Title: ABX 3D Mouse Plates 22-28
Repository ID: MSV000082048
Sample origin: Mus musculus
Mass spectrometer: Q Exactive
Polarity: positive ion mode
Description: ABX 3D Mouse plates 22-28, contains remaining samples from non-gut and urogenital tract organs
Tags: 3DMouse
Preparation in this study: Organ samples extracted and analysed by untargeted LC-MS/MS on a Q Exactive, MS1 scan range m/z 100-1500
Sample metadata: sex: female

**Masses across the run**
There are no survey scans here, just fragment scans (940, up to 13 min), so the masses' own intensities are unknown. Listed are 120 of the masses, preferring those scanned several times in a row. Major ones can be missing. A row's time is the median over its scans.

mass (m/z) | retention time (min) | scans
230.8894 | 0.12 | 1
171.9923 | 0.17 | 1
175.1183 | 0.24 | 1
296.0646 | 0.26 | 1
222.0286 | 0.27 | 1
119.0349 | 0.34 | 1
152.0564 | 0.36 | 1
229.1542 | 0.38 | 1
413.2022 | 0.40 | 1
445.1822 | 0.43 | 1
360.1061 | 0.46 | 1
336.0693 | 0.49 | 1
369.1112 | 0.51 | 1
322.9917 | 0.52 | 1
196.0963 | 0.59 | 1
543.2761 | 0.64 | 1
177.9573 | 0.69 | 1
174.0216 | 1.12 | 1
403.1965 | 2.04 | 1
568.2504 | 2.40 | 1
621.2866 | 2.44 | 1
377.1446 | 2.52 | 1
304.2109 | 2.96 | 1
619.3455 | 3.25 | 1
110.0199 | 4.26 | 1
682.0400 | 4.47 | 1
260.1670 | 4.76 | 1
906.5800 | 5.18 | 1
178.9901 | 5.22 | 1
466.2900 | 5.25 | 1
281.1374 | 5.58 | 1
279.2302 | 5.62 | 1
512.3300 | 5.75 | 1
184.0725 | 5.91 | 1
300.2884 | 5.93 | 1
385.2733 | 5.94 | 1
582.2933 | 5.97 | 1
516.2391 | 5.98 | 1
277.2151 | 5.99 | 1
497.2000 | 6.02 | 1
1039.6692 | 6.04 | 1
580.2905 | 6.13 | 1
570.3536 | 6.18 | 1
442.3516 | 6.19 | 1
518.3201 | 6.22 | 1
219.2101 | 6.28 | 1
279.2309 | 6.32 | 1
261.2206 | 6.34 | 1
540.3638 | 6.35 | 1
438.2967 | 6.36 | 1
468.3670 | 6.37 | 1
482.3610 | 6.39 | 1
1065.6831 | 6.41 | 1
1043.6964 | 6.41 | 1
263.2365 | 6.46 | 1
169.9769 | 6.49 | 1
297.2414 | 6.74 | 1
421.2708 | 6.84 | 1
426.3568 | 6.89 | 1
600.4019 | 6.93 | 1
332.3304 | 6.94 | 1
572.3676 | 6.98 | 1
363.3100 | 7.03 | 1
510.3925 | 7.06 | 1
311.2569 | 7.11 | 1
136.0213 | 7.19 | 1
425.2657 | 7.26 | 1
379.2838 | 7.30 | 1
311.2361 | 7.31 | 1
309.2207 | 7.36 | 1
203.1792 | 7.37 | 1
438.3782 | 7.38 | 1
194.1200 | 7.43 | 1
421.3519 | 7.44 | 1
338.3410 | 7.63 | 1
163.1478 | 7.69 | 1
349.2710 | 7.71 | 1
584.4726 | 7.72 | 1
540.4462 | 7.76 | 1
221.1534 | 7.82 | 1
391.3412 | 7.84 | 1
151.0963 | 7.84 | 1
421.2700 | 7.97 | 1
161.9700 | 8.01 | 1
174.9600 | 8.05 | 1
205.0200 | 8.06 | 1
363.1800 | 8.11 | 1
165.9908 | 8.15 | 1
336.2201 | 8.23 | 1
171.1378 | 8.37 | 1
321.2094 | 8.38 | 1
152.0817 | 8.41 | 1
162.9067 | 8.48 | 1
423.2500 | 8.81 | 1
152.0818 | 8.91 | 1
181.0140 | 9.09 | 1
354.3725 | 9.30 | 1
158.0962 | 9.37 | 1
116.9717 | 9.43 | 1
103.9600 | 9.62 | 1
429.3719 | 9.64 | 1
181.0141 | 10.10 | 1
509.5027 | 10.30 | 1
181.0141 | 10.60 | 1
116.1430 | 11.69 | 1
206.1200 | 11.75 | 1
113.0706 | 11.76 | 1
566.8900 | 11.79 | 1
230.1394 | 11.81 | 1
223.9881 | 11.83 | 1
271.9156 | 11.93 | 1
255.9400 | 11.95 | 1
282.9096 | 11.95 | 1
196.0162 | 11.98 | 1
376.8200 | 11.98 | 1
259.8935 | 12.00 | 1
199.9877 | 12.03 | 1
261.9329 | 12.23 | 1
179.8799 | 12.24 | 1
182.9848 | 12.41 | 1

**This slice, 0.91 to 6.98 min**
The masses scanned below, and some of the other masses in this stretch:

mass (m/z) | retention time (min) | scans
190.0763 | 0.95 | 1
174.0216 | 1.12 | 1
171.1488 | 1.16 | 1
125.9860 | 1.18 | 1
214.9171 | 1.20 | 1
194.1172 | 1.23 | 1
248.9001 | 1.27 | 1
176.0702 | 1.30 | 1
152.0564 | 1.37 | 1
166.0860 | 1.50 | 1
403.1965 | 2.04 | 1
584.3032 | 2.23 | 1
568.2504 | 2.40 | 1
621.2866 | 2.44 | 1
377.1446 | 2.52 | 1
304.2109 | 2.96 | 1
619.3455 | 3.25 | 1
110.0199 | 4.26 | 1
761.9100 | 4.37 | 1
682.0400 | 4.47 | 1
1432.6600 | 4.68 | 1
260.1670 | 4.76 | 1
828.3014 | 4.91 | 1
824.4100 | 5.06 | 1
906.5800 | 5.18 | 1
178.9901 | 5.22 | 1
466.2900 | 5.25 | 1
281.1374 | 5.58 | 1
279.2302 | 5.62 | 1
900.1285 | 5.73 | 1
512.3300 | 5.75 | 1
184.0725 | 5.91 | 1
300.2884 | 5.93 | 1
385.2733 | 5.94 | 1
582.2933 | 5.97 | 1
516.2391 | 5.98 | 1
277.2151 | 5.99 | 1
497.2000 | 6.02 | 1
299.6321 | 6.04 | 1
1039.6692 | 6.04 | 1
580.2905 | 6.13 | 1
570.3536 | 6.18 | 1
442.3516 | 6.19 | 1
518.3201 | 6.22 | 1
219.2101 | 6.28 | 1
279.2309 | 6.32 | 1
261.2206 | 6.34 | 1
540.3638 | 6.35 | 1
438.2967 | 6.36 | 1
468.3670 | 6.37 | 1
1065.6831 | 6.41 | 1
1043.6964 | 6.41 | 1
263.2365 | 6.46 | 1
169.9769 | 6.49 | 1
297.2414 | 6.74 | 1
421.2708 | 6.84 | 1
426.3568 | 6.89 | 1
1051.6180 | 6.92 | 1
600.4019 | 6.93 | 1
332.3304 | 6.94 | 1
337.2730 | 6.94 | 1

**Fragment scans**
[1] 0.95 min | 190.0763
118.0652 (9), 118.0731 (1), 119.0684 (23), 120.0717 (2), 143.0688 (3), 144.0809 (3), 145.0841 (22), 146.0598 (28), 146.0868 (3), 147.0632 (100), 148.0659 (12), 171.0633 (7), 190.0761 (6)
Likely siloxane background ion. Confidence 0.95.

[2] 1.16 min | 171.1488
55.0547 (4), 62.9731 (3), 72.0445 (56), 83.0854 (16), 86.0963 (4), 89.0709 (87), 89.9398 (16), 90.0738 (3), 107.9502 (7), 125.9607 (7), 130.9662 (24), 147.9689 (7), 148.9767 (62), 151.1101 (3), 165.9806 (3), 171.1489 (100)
Tentatively 3-Cyclohexyl-1,1-dimethylurea, CN(C)C(=O)NC1CCCCC1 (C9H18N2O, [M+H]+). Confidence 0.59.
Peak assignments: 55.0547 C4H7+ | 72.0445 C3H6NO+ | 83.0854 C6H11+ | 86.0963 C5H12N+ | 89.0709 C3H9N2O+ | 171.1489 precursor
Candidates for C9H18N2O [M+H]+, with the chance of each: 59% 3-Cyclohexyl-1,1-dimethylurea, CN(C)C(=O)NC1CCCCC1 | 41% not listed

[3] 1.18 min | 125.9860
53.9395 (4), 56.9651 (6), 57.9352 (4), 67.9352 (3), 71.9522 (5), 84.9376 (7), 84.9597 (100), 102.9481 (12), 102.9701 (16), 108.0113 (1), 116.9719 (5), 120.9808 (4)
Likely inorganic or metal-containing ion. Confidence 0.80.

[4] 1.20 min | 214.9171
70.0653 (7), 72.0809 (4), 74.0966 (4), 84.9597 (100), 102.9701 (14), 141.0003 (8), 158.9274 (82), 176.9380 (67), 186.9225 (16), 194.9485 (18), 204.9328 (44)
Likely inorganic or metal-containing ion. Confidence 0.80.

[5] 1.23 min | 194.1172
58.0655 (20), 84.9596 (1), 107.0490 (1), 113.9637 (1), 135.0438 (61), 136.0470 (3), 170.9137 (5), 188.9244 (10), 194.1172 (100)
Tentatively (4-carboxyphenyl)methyl-trimethylazanium, C[N+](C)(C)Cc1ccc(C(=O)O)cc1 or a related isomer (C11H16NO2, [M]+). Confidence 0.51. Class: Benzene and substituted derivatives.
Peak assignments: 58.0655 C3H8N+ | 135.0438 C8H7O2+ | 194.1172 precursor
Candidates for C11H16NO2 [M]+, with the chance of each: 39% (4-carboxyphenyl)methyl-trimethylazanium, C[N+](C)(C)Cc1ccc(C(=O)O)cc1 | 3% (3-carboxyphenyl)methyl-trimethylazanium, C[N+](C)(C)Cc1cccc(C(=O)O)c1 | 58% not listed

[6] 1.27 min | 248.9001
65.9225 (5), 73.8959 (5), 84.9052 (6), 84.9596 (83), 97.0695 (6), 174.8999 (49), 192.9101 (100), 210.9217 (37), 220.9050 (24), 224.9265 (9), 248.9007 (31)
Likely inorganic or metal-containing ion. Confidence 0.80.

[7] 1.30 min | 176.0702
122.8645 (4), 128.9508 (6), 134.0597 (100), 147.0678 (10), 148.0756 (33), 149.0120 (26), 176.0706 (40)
[M+H]+ of C10H9NO2, probably 5-Hydroxyindoleacetaldehyde, O=CCc1c[nH]c2ccc(O)cc12. Confidence 0.73. Class: Indoles and derivatives.
Peak assignments: 134.0597 C8H8NO+ | 147.0678 C9H9NO+• | 148.0756 C9H10NO+ | 176.0706 precursor
Candidates for C10H9NO2 [M+H]+, with the chance of each: 73% 5-Hydroxyindoleacetaldehyde, O=CCc1c[nH]c2ccc(O)cc12 | 27% not listed

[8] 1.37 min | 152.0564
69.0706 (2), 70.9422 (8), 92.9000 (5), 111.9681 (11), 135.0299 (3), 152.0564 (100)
Ion formula C5H6N5O+; adduct and structure open. This scan alone may not settle the call.

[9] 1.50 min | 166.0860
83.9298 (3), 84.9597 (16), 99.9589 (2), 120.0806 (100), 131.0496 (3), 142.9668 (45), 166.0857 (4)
[M+H]+ of C9H11NO2, probably Phenylalanine, NC(Cc1ccccc1)C(=O)O. This scan alone may not settle the call. Confidence 0.81.
Peak assignments: 120.0806 C8H10N+ phenylalanine immonium | 166.0857 precursor
Candidates for C9H11NO2 [M+H]+, with the chance of each: 81% Phenylalanine, NC(Cc1ccccc1)C(=O)O | 19% not listed

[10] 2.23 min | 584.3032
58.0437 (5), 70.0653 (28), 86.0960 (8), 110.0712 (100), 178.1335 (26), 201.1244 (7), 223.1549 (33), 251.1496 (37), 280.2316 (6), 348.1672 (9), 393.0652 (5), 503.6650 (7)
Ion formula probably C25H42N7O9+. Confidence 0.65.
Peak assignments: 70.0653 C4H8N+ | 86.0960 C5H12N+ | 110.0712 C5H8N3+ | 178.1335 C10H16N3+ | 223.1549 C11H19N4O+ | 348.1672 C16H22N5O4+

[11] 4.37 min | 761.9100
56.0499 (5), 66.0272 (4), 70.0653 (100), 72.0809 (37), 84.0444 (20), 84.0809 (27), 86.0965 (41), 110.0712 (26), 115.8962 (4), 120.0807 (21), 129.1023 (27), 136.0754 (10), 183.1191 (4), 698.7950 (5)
By mass alone: 136.0754 C8H10NO+, 129.1023 C6H13N2O+, 120.0807 C8H10N+, 110.0712 C5H8N3+, 86.0965 C5H12N+, 84.0809 C5H10N+, 84.0444 C4H6NO+, 72.0809 C4H10N+, 70.0653 C4H8N+, 56.0499 C3H6N+. Often a marker: 120.0807 (phenylalanine immonium), 110.0712 (histidine immonium), 86.0965 (leucine or isoleucine immonium); isomers are possible.

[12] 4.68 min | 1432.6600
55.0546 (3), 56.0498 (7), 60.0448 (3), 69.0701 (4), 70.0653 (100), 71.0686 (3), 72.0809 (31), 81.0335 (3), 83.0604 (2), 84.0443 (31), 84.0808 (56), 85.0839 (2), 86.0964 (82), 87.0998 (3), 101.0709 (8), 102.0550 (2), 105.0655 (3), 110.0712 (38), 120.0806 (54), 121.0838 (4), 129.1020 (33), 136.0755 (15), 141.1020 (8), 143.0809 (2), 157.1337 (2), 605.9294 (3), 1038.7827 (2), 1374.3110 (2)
By mass alone: 141.1020 C7H13N2O+, 136.0755 C8H10NO+, 129.1020 C6H13N2O+, 120.0806 C8H10N+, 110.0712 C5H8N3+, 101.0709 C4H9N2O+, 86.0964 C5H12N+, 84.0808 C5H10N+, 84.0443 C4H6NO+, 72.0809 C4H10N+, 70.0653 C4H8N+, 56.0498 C3H6N+. Often a marker: 136.0755 (tyrosine immonium), 120.0806 (phenylalanine immonium), 110.0712 (histidine immonium); isomers are possible.

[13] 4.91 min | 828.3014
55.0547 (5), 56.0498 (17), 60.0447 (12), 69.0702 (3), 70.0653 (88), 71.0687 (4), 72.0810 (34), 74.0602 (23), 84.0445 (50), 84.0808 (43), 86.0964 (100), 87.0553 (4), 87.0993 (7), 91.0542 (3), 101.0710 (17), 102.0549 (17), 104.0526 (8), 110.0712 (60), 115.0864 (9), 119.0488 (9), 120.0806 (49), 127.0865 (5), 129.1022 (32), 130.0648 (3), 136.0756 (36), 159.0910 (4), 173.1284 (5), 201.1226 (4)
By mass alone: 136.0756 C8H10NO+, 129.1022 C6H13N2O+, 120.0806 C8H10N+, 115.0864 C5H11N2O+, 110.0712 C5H8N3+, 102.0549 C4H8NO2+, 101.0710 C4H9N2O+, 86.0964 C5H12N+, 84.0808 C5H10N+, 84.0445 C4H6NO+, 74.0602 C3H8NO+, 72.0810 C4H10N+, 70.0653 C4H8N+, 60.0447 C2H6NO+, 56.0498 C3H6N+. Often a marker: 136.0756 (tyrosine immonium), 120.0806 (phenylalanine immonium), 110.0712 (histidine immonium); isomers are possible.

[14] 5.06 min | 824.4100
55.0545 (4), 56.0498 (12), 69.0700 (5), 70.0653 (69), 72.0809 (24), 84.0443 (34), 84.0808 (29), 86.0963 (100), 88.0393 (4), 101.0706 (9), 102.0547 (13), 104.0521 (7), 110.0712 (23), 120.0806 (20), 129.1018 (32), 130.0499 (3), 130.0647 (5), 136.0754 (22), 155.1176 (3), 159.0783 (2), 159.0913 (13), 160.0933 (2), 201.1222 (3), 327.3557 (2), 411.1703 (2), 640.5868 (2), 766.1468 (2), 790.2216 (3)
By mass alone: 159.0913 C10H11N2+, 136.0754 C8H10NO+, 129.1018 C6H13N2O+, 120.0806 C8H10N+, 110.0712 C5H8N3+, 102.0547 C4H8NO2+, 101.0706 C4H9N2O+, 86.0963 C5H12N+, 84.0808 C5H10N+, 84.0443 C4H6NO+, 72.0809 C4H10N+, 70.0653 C4H8N+, 56.0498 C3H6N+. Often a marker: 136.0754 (tyrosine immonium), 120.0806 (phenylalanine immonium), 110.0712 (histidine immonium); isomers are possible.

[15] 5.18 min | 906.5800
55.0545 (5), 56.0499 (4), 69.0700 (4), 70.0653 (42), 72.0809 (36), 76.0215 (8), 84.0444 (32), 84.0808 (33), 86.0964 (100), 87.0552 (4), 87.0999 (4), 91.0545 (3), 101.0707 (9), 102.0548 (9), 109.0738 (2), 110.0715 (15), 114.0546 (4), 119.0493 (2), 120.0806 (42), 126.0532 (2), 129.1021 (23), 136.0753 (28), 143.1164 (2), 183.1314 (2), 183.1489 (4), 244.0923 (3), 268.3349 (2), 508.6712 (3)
By mass alone: 136.0753 C8H10NO+, 129.1021 C6H13N2O+, 120.0806 C8H10N+, 102.0548 C4H8NO2+, 101.0707 C4H9N2O+, 86.0964 C5H12N+, 84.0808 C5H10N+, 84.0444 C4H6NO+, 72.0809 C4H10N+, 70.0653 C4H8N+. Often a marker: 136.0753 (tyrosine immonium), 120.0806 (phenylalanine immonium), 86.0964 (leucine or isoleucine immonium); isomers are possible.

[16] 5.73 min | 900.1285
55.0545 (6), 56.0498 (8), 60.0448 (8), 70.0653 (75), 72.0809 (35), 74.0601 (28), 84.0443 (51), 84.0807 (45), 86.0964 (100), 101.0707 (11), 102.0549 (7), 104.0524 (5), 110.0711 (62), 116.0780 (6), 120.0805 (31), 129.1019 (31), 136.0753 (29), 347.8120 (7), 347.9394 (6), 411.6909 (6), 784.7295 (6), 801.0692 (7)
By mass alone: 136.0753 C8H10NO+, 129.1019 C6H13N2O+, 120.0805 C8H10N+, 110.0711 C5H8N3+, 102.0549 C4H8NO2+, 101.0707 C4H9N2O+, 86.0964 C5H12N+, 84.0807 C5H10N+, 84.0443 C4H6NO+, 74.0601 C3H8NO+, 72.0809 C4H10N+, 70.0653 C4H8N+, 60.0448 C2H6NO+, 56.0498 C3H6N+, 55.0545 C4H7+. Often a marker: 136.0753 (tyrosine immonium), 120.0805 (phenylalanine immonium), 110.0711 (histidine immonium); isomers are possible.

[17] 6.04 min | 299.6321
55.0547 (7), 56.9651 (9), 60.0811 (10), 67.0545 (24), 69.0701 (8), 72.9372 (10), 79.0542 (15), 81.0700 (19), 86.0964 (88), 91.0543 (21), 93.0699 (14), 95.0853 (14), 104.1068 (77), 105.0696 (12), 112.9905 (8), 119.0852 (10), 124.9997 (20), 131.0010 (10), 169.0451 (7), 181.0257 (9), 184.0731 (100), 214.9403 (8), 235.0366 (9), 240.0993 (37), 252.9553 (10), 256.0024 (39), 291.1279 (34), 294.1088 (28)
By mass alone: 95.0853 C7H11+, 93.0699 C7H9+, 91.0543 C7H7+, 86.0964 C5H12N+, 81.0700 C6H9+, 79.0542 C6H7+, 69.0701 C5H9+, 67.0545 C5H7+, 60.0811 C3H10N+, 55.0547 C4H7+. Often a marker: 91.0543 (benzyl or tropylium); isomers are possible.

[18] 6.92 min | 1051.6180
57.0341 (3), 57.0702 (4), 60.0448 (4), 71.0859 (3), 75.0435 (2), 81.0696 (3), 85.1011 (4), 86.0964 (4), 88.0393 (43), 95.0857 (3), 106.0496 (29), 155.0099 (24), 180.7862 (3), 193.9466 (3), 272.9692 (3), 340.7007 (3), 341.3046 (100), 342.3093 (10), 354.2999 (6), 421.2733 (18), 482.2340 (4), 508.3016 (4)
Ion formula C48H97N2O18P2+; adduct and structure open. Confidence 0.96. Class: Glycerophospholipids.
Peak assignments: 57.0702 C4H9+ | 60.0448 C2H6NO+ | 88.0393 C3H6NO2+ | 106.0496 C3H8NO3+ | 155.0099 C3H8O5P+ | 341.3046 C21H41O3+ | 354.2999 C21H40NO3+

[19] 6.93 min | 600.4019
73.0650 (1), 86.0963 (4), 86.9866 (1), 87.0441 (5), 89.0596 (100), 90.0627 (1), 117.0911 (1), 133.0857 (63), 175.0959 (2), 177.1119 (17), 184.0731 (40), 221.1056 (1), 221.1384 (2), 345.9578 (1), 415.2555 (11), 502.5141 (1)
Tentatively the lipid LPC 24:4 (C32H58NO7P, [M+H]+). This scan alone may not settle the call. Confidence 0.54.
Peak assignments: 86.0963 C5H12N+ | 87.0441 C4H7O2+ | 184.0731 C5H15NO4P+

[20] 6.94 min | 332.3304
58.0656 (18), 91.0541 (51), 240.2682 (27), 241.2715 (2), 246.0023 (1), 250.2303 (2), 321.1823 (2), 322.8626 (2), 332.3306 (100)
Ion formula C23H42N+; adduct and structure open. Confidence 1.00. Class: Benzene and substituted derivatives.
Peak assignments: 58.0656 C3H8N+ | 91.0541 C7H7+ | 240.2682 C16H34N+ | 332.3306 precursor

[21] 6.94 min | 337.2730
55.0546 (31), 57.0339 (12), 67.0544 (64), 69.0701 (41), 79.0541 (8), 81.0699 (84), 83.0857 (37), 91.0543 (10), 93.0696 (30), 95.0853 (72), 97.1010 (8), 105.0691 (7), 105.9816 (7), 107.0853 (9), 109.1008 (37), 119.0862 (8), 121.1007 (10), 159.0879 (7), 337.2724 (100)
Ion formula C21H37O3+; adduct and structure open. Confidence 1.00.
Peak assignments: 55.0546 C4H7+ | 57.0339 C3H5O+ | 67.0544 C5H7+ | 69.0701 C5H9+ | 79.0541 C6H7+ | 81.0699 C6H9+ | 83.0857 C6H11+ | 91.0543 C7H7+ | 93.0696 C7H9+ | 95.0853 C7H11+ | 97.1010 C7H13+ | 105.0691 C8H9+ | 107.0853 C8H11+ | 109.1008 C8H13+ | 119.0862 C9H11+ | 121.1007 C9H13+ | 337.2724 precursor

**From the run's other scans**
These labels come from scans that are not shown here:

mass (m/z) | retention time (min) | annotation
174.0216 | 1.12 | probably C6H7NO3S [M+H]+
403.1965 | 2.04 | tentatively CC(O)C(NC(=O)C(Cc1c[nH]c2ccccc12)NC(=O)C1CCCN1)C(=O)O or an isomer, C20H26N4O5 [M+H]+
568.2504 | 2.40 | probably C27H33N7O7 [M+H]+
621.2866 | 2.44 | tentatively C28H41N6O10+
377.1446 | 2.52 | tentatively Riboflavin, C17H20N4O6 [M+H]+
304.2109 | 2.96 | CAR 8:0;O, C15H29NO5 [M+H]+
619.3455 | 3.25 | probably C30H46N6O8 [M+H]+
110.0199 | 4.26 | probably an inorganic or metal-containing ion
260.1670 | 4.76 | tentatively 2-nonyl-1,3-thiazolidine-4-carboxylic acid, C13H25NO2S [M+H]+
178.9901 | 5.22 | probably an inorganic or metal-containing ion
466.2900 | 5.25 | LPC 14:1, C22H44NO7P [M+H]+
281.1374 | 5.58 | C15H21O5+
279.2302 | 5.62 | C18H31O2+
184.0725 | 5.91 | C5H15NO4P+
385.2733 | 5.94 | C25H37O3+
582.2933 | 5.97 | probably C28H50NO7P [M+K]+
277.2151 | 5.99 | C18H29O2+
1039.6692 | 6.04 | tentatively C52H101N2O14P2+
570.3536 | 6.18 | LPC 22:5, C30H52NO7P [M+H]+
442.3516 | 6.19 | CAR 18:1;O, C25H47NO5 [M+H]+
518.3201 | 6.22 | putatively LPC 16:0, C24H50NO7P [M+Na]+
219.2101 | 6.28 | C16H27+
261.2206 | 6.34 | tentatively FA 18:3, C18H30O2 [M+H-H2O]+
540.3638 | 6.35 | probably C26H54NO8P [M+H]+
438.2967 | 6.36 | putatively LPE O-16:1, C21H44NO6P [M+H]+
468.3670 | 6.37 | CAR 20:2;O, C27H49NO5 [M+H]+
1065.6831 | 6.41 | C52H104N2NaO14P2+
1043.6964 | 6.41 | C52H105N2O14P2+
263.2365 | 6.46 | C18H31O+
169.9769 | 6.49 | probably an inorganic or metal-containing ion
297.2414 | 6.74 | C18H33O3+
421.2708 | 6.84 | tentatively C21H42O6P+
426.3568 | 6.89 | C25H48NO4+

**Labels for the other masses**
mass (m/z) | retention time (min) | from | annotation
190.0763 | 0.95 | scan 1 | probably a siloxane background ion
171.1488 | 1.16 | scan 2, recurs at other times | tentatively 3-Cyclohexyl-1,1-dimethylurea, C9H18N2O [M+H]+ (perhaps background, or a peak's tail)
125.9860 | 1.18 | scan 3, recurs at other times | probably an inorganic or metal-containing ion (perhaps background, or a peak's tail)
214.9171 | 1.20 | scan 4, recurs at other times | probably an inorganic or metal-containing ion (perhaps background, or a peak's tail)
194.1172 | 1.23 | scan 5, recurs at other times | tentatively (4-carboxyphenyl)methyl-trimethylazanium or an isomer, C11H16NO2 [M]+, usually a lab contaminant (perhaps background, or a peak's tail)
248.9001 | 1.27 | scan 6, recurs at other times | probably an inorganic or metal-containing ion (perhaps background, or a peak's tail)
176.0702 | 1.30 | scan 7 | likely 5-Hydroxyindoleacetaldehyde, C10H9NO2 [M+H]+
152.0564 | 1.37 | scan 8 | probably C5H6N5O+
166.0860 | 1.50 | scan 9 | likely Phenylalanine, C9H11NO2 [M+H]+
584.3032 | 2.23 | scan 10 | tentatively C25H42N7O9+
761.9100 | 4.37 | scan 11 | unassigned
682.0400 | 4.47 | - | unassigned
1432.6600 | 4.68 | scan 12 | unassigned
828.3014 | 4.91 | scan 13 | unassigned
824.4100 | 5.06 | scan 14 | unassigned
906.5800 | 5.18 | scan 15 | unassigned
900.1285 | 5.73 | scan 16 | unassigned
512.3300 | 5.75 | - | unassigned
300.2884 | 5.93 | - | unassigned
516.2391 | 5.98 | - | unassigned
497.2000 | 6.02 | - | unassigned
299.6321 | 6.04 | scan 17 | unassigned
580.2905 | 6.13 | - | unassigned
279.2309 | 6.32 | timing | probably [M+H]+ of the molecule that gives 261.2206 (tentatively FA 18:3)
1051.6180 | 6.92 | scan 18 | C48H97N2O18P2+
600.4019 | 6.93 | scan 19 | tentatively LPC 24:4, C32H58NO7P [M+H]+
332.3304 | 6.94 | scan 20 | C23H42N+
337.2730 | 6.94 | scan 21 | C21H37O3+

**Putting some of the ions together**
- At 6.34 min, 2 masses probably come from one molecule, tentatively FA 18:3 (C18H30O2): 261.2206 [M+H-H2O]+ and 279.2309 [M+H]+.